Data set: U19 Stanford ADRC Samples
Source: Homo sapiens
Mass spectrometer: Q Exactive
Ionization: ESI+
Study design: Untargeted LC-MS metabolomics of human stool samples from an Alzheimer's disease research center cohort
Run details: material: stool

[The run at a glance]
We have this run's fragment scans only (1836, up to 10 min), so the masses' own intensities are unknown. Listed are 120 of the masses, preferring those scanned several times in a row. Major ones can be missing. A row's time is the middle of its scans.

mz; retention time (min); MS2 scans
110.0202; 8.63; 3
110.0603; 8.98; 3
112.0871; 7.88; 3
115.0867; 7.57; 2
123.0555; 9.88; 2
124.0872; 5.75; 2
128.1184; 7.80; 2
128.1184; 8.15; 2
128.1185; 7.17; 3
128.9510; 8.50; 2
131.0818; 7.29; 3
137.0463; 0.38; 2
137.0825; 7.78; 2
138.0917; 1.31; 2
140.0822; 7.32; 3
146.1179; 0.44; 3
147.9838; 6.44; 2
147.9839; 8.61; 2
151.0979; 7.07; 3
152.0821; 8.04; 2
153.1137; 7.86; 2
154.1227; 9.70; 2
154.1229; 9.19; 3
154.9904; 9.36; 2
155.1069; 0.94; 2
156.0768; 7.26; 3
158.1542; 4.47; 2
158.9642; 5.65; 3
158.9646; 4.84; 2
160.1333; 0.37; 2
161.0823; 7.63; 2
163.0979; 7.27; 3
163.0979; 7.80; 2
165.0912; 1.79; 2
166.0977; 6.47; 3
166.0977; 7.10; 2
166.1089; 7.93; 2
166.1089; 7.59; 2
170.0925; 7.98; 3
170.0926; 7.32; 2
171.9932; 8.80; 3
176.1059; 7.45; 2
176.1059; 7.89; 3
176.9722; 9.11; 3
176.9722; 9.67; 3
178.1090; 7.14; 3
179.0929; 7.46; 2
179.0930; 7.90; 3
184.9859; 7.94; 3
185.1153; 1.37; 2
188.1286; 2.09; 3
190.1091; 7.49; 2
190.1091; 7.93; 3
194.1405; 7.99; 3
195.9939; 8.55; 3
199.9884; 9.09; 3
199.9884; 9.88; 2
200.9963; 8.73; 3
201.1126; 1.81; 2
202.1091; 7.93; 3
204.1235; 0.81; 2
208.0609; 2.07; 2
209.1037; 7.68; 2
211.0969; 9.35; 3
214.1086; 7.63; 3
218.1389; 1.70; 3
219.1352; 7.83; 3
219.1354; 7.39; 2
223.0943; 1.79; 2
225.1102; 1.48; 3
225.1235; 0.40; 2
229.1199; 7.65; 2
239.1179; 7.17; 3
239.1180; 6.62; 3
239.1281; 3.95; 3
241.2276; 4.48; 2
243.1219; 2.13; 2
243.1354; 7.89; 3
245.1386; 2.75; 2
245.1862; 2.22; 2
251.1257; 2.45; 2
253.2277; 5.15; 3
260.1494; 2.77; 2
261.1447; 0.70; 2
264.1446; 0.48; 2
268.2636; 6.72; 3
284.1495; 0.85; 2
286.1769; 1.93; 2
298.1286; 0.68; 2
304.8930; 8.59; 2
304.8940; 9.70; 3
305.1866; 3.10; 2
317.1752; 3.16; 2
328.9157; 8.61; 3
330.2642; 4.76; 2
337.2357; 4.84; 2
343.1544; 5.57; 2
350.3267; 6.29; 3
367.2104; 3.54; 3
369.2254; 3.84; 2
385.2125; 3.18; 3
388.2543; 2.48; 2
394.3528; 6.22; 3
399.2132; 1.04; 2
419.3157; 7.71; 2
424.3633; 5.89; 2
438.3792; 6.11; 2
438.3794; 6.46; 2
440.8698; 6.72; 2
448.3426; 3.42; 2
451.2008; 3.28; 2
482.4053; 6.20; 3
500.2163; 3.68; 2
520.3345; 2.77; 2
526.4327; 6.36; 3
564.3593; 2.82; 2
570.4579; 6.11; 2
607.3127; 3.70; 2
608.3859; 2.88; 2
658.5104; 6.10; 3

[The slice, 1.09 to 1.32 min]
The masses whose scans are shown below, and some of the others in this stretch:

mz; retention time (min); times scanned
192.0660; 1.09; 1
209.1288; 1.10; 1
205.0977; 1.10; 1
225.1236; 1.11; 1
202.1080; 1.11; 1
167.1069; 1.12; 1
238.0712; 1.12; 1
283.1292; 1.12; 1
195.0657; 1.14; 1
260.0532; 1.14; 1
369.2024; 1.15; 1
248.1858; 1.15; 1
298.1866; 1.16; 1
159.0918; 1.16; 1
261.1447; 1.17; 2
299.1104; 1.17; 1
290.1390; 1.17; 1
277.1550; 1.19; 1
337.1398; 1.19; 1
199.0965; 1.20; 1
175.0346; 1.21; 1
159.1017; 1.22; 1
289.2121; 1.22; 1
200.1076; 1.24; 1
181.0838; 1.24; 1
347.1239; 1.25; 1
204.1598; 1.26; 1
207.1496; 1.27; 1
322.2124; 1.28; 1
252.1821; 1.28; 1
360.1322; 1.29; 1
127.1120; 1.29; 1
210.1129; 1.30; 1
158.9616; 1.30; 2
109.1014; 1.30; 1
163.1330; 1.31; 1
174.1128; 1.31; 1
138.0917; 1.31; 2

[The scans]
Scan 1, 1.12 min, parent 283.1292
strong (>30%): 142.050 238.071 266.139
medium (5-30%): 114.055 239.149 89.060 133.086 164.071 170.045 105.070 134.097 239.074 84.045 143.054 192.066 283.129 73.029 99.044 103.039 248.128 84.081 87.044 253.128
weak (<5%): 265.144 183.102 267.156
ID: The ion is C13H19N2O5+. Confidence 0.93.
Fragment ions: m/z 73.029 C3H5O2+; m/z 84.045 C4H6NO+; m/z 84.081 C5H10N+; m/z 87.044 C4H7O2+; m/z 89.060 C4H9O2+; m/z 99.044 C5H7O2+; m/z 103.039 C4H7O3+; m/z 105.070 C8H9+; m/z 114.055 C5H8NO2+; m/z 133.086 C6H13O3+; m/z 134.097 C9H12N+; m/z 142.050 C6H8NO3+; m/z 164.071 C9H10NO2+; m/z 170.045 C7H8NO4+; m/z 183.102 C10H15O3+; m/z 192.066 C10H10NO3+; m/z 238.071 C11H12NO5+; m/z 283.129 C13H19N2O5+ precursor

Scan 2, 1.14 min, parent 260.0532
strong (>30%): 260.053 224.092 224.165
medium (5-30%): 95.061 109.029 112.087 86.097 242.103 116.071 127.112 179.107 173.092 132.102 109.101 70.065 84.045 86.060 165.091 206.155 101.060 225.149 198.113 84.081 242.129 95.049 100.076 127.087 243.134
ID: The ion is C11H11NNaO5+. Another ion of the same compound would help confirm this.

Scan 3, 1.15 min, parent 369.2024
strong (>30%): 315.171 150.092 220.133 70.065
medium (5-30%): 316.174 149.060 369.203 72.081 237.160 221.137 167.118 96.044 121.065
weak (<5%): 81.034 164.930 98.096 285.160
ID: Ion C18H29N2O6+, likely [M+H]+ of C18H28N2O6; structure open. Confidence 0.84. Class: Benzene and substituted derivatives. This scan alone may not settle the call.
Fragment ions: m/z 70.065 C4H8N+; m/z 72.081 C4H10N+; m/z 81.034 C5H5O+; m/z 96.044 C5H6NO+; m/z 98.096 C6H12N+; m/z 121.065 C8H9O+; m/z 149.060 C9H9O2+; m/z 150.092 C9H12NO+; m/z 167.118 C9H15N2O+; m/z 220.133 C13H18NO2+; m/z 237.160 C13H21N2O2+; m/z 285.160 C17H21N2O2+; m/z 315.171 C18H23N2O3+; m/z 369.203 C18H29N2O6+ precursor
Ranked candidates for C18H28N2O6 [M+H]+: O=C(Cc1ccccc1)NCCCCNCC(=O)C(O)C(O)C(O)CO (in silico) 16%; something else 84%

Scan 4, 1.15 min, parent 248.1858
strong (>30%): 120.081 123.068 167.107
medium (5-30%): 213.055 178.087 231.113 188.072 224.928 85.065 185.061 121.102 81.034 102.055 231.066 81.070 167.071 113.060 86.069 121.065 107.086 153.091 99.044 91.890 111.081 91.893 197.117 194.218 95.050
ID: Ion formula probably C12H26NO4+. This scan alone may not settle the call. Confidence 0.81.
Fragment ions: m/z 81.034 C5H5O+; m/z 81.070 C6H9+; m/z 85.065 C5H9O+; m/z 95.050 C6H7O+; m/z 99.044 C5H7O2+; m/z 107.086 C8H11+; m/z 111.081 C7H11O+; m/z 113.060 C6H9O2+; m/z 121.065 C8H9O+; m/z 121.102 C9H13+; m/z 153.091 C9H13O2+; m/z 167.107 C10H15O2+

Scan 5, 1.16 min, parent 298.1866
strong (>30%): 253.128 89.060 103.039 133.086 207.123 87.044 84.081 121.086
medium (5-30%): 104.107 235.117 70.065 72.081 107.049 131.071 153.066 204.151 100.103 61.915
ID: The ion is C12H28NO7+. Confidence 0.95.
Fragment ions: m/z 87.044 C4H7O2+; m/z 89.060 C4H9O2+; m/z 103.039 C4H7O3+; m/z 107.049 C7H7O+; m/z 121.086 C5H13O3+; m/z 131.071 C6H11O3+; m/z 133.086 C6H13O3+; m/z 207.123 C9H19O5+; m/z 235.117 C10H19O6+; m/z 253.128 C10H21O7+

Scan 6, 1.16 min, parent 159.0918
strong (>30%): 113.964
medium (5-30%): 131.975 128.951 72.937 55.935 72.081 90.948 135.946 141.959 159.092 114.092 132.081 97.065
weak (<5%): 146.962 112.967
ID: Ion formula probably C10H11N2+. Much of the strong signal is not assigned to this ion.

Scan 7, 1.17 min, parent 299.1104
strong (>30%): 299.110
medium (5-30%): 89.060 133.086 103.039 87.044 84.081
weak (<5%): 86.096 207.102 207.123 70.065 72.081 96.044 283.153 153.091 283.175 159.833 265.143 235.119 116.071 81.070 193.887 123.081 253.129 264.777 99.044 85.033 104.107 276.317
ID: By mass alone: 133.086 C6H13O3+, 123.081 C8H11O+, 116.071 C5H10NO2+, 104.107 C5H14NO+, 103.039 C4H7O3+, 99.044 C5H7O2+, 89.060 C4H9O2+, 87.044 C4H7O2+, 86.096 C5H12N+, 84.081 C5H10N+, 81.070 C6H9+, 72.081 C4H10N+, 70.065 C4H8N+. Commonly read as 133.086 (polyethylene glycol unit), 104.107 (choline), 89.060 (polyethylene glycol unit), though other structures fit. No formula scored well. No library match.

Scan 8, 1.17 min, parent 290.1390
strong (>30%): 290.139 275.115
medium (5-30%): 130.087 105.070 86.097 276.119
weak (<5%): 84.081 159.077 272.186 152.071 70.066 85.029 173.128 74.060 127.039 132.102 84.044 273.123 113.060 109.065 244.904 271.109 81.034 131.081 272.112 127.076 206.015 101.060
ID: The ion is C16H20NO4+. Confidence 0.93.
Fragment ions: m/z 70.066 C4H8N+; m/z 74.060 C3H8NO+; m/z 81.034 C5H5O+; m/z 84.044 C4H6NO+; m/z 84.081 C5H10N+; m/z 85.029 C4H5O2+; m/z 86.097 C5H12N+; m/z 101.060 C5H9O2+; m/z 105.070 C8H9+; m/z 109.065 C7H9O+; m/z 113.060 C6H9O2+; m/z 127.039 C6H7O3+; m/z 127.076 C7H11O2+; m/z 130.087 C6H12NO2+; m/z 132.102 C6H14NO2+; m/z 152.071 C8H10NO2+; m/z 275.115 C15H17NO4+•; m/z 290.139 C16H20NO4+ precursor

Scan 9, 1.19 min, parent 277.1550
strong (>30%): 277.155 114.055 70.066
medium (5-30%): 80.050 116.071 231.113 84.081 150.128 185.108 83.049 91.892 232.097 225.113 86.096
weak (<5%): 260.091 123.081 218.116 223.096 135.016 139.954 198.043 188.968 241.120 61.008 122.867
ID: Tentatively O=C(O)C1CCCN1C(=O)CCCC[n+]1ccccc1 (C15H21N2O3, [M]+). Confidence 0.63. Class: Carboxylic acids and derivatives. This scan alone may not settle the call.
Fragment ions: m/z 70.066 C4H8N+; m/z 80.050 C5H6N+; m/z 83.049 C5H7O+; m/z 84.081 C5H10N+; m/z 86.096 C5H12N+; m/z 114.055 C5H8NO2+; m/z 116.071 C5H10NO2+; m/z 123.081 C8H11O+; m/z 150.128 C10H16N+; m/z 185.108 C12H13N2+; m/z 231.113 C13H15N2O2+; m/z 232.097 C13H14NO3+; m/z 277.155 C15H21N2O3+ precursor
Ranked candidates for C15H21N2O3 [M]+: O=C(O)C1CCCN1C(=O)CCCC[n+]1ccccc1 63%; something else 37%

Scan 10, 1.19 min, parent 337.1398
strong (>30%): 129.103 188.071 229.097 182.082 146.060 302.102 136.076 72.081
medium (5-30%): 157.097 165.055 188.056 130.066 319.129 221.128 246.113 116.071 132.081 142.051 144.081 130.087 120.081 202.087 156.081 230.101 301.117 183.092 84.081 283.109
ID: Ion C16H21N2O6+, likely [M+H]+ of C16H20N2O6; structure open. This scan alone may not settle the call. Confidence 0.90.
Fragment ions: m/z 72.081 C4H10N+; m/z 84.081 C5H10N+; m/z 116.071 C5H10NO2+; m/z 120.081 C8H10N+; m/z 129.103 C6H13N2O+; m/z 130.066 C9H8N+; m/z 130.087 C6H12NO2+; m/z 132.081 C9H10N+; m/z 136.076 C8H10NO+; m/z 142.051 C6H8NO3+; m/z 144.081 C10H10N+; m/z 146.060 C9H8NO+; m/z 156.081 C11H10N+; m/z 157.097 C7H13N2O2+; m/z 165.055 C9H9O3+; m/z 182.082 C9H12NO3+; m/z 183.092 C12H11N2+; m/z 188.056 C7H10NO5+; m/z 188.071 C11H10NO2+; m/z 202.087 C12H12NO2+; m/z 221.128 C12H17N2O2+; m/z 229.097 C13H13N2O2+; m/z 246.113 C14H16NO3+; m/z 283.109 C16H15N2O3+; m/z 302.102 C16H16NO5+; m/z 319.129 C16H19N2O5+
Ranked candidates for C16H20N2O6 [M+H]+: NC(Cc1cn(C2OCC(O)C(O)C2O)c2ccccc12)C(=O)O 8%; NC(Cc1c(C2OCC(O)C(O)C2O)[nH]c2ccccc12)C(=O)O 7%; NC(Cc1cn(C2OC(CO)C(O)C2O)c2ccccc12)C(=O)O (in silico) 5%; O=C(O)C1Cc2c([nH]c3ccccc23)C(C(O)C(O)C(O)CO)N1 5%; something else 75%

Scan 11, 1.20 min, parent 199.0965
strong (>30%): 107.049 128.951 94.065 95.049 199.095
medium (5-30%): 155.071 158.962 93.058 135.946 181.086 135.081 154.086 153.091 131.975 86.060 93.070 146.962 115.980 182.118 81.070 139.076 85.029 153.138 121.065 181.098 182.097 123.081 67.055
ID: Ion C10H15O4+, likely [M+H]+ of C10H14O4; structure open. This scan alone may not settle the call. Confidence 0.90.
Fragment ions: m/z 67.055 C5H7+; m/z 81.070 C6H9+; m/z 85.029 C4H5O2+; m/z 93.070 C7H9+; m/z 95.049 C6H7O+; m/z 107.049 C7H7O+; m/z 121.065 C8H9O+; m/z 123.081 C8H11O+; m/z 135.081 C9H11O+; m/z 139.076 C8H11O2+; m/z 153.091 C9H13O2+; m/z 155.071 C8H11O3+; m/z 181.086 C10H13O3+; m/z 199.095 C10H15O4+ precursor

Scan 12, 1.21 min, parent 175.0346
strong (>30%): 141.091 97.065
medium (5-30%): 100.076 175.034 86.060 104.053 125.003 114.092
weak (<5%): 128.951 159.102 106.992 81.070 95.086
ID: No formula scored well. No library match.

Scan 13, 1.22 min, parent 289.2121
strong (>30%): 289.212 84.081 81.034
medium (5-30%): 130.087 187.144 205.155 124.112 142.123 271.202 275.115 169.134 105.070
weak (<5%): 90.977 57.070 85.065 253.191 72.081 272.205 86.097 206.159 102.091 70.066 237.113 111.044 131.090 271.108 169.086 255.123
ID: Ion C14H29N2O4+, likely [M+H]+ of C14H28N2O4; structure open. Confidence 0.81.
Fragment ions: m/z 57.070 C4H9+; m/z 70.066 C4H8N+; m/z 72.081 C4H10N+; m/z 81.034 C5H5O+; m/z 84.081 C5H10N+; m/z 85.065 C5H9O+; m/z 86.097 C5H12N+; m/z 102.091 C5H12NO+; m/z 105.070 C8H9+; m/z 111.044 C6H7O2+; m/z 124.112 C8H14N+; m/z 130.087 C6H12NO2+; m/z 142.123 C8H16NO+; m/z 169.134 C9H17N2O+; m/z 187.144 C9H19N2O2+; m/z 205.155 C9H21N2O3+; m/z 253.191 C14H25N2O2+; m/z 271.202 C14H27N2O3+; m/z 289.212 C14H29N2O4+ precursor

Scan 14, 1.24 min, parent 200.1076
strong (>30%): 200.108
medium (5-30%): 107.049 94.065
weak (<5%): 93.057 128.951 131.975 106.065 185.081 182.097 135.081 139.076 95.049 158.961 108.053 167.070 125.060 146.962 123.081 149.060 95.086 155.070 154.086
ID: Ion C13H14NO+, likely [M+H]+ of C13H13NO; structure open. Confidence 0.94.
Fragment ions: m/z 93.057 C6H7N+•; m/z 94.065 C6H8N+; m/z 95.049 C6H7O+; m/z 95.086 C7H11+; m/z 106.065 C7H8N+; m/z 107.049 C7H7O+; m/z 123.081 C8H11O+; m/z 135.081 C9H11O+; m/z 182.097 C13H12N+; m/z 200.108 C13H14NO+ precursor

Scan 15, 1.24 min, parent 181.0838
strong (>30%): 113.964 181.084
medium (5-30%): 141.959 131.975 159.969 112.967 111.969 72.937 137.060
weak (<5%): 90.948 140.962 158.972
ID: The ion is C8H14NaO3+. Another ion of the same compound would help confirm this. Much of the strong signal is not assigned to this ion.

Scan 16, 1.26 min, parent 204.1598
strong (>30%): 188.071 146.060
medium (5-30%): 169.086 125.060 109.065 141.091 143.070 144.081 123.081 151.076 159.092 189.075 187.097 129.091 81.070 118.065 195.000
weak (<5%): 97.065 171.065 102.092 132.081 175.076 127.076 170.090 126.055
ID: The ion is C10H22NO3+. Another ion of the same compound would help confirm this. Much of the strong signal is not assigned to this ion.

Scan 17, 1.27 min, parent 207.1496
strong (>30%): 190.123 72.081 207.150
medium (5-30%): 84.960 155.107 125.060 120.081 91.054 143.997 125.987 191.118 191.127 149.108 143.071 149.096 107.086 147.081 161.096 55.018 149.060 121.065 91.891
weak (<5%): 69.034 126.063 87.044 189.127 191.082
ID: Ion C12H19N2O+, likely [M+H]+ of C12H18N2O; structure open. Confidence 0.92. Class: Benzene and substituted derivatives.
Fragment ions: m/z 55.018 C3H3O+; m/z 69.034 C4H5O+; m/z 72.081 C4H10N+; m/z 91.054 C7H7+; m/z 107.086 C8H11+; m/z 120.081 C8H10N+; m/z 121.065 C8H9O+; m/z 147.081 C10H11O+; m/z 149.096 C10H13O+; m/z 149.108 C9H13N2+; m/z 161.096 C11H13O+; m/z 190.123 C12H16NO+; m/z 191.118 C11H15N2O+; m/z 207.150 C12H19N2O+ precursor
Ranked candidates for C12H18N2O [M+H]+: N-(4-aminobutyl)-2-phenylacetamide, NCCCCNC(=O)Cc1ccccc1 (in silico) 22%; something else 78%

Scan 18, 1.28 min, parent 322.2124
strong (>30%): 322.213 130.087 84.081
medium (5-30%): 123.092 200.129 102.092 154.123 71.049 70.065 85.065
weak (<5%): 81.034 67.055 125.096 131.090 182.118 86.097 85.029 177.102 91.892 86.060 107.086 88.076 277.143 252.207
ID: Ion formula probably C17H28N3O3+. Confidence 0.69.
Fragment ions: m/z 67.055 C5H7+; m/z 70.065 C4H8N+; m/z 71.049 C4H7O+; m/z 81.034 C5H5O+; m/z 84.081 C5H10N+; m/z 85.029 C4H5O2+; m/z 85.065 C5H9O+; m/z 86.060 C4H8NO+; m/z 86.097 C5H12N+; m/z 88.076 C4H10NO+; m/z 102.092 C5H12NO+; m/z 107.086 C8H11+; m/z 123.092 C7H11N2+; m/z 130.087 C6H12NO2+; m/z 154.123 C9H16NO+; m/z 177.102 C10H13N2O+; m/z 182.118 C10H16NO2+; m/z 200.129 C10H18NO3+; m/z 252.207 C14H26N3O+; m/z 322.213 C17H28N3O3+ precursor

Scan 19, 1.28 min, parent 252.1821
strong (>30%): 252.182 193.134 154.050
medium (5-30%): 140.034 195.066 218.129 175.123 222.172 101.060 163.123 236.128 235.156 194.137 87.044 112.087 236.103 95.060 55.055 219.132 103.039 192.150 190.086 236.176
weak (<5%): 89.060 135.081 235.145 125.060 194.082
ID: Tentatively Arglecin, CC(C)Cc1ncc(CCCNC(=N)N)[nH]c1=O (C12H21N5O, [M+H]+).

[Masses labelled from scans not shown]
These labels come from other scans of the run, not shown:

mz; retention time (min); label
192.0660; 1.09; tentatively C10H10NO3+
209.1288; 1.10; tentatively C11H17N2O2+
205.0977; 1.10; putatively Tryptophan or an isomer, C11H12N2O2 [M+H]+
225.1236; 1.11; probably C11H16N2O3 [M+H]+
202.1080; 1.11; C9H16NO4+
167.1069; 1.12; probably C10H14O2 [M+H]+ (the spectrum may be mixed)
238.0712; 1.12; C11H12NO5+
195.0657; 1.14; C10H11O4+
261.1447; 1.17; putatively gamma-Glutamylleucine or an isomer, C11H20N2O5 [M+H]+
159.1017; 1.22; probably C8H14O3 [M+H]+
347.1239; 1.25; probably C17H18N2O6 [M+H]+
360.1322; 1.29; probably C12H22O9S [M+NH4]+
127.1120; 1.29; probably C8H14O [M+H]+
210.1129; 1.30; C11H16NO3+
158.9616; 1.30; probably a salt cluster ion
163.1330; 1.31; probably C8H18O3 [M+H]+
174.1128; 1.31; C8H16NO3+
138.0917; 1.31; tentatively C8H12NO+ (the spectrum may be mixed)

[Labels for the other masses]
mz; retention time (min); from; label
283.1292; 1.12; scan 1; C13H19N2O5+
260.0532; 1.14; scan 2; probably C11H11NNaO5+
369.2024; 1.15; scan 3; probably C18H28N2O6 [M+H]+
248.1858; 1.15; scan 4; tentatively C12H26NO4+
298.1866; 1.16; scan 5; C12H28NO7+
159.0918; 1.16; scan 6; tentatively C10H11N2+ (the spectrum may be mixed)
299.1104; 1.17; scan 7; unassigned
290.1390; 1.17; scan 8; C16H20NO4+
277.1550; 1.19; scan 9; tentatively O=C(O)C1CCCN1C(=O)CCCC[n+]1ccccc1, C15H21N2O3 [M]+
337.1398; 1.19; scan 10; probably C16H20N2O6 [M+H]+
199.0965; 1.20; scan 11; probably C10H14O4 [M+H]+
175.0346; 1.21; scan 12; unassigned
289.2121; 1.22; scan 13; probably C14H28N2O4 [M+H]+
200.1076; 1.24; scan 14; probably C13H13NO [M+H]+
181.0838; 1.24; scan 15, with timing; probably [M+Na]+ of the molecule that gives 159.1017 (C8H14O3)
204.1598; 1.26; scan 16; probably C10H22NO3+ (the spectrum may be mixed)
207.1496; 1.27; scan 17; probably C12H18N2O [M+H]+
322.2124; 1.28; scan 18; tentatively C17H28N3O3+
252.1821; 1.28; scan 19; tentatively Arglecin, C12H21N5O [M+H]+
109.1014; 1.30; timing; probably [M+H-H2O]+ of the molecule that gives 127.1120 (C8H14O)

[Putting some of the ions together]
- At 1.22 min, 2 masses probably come from one molecule, C8H14O3: 159.1017 [M+H]+ and 181.0838 [M+Na]+.
- At 1.29 min, 2 masses probably come from one molecule, C8H14O: 127.1120 [M+H]+ and 109.1014 [M+H-H2O]+.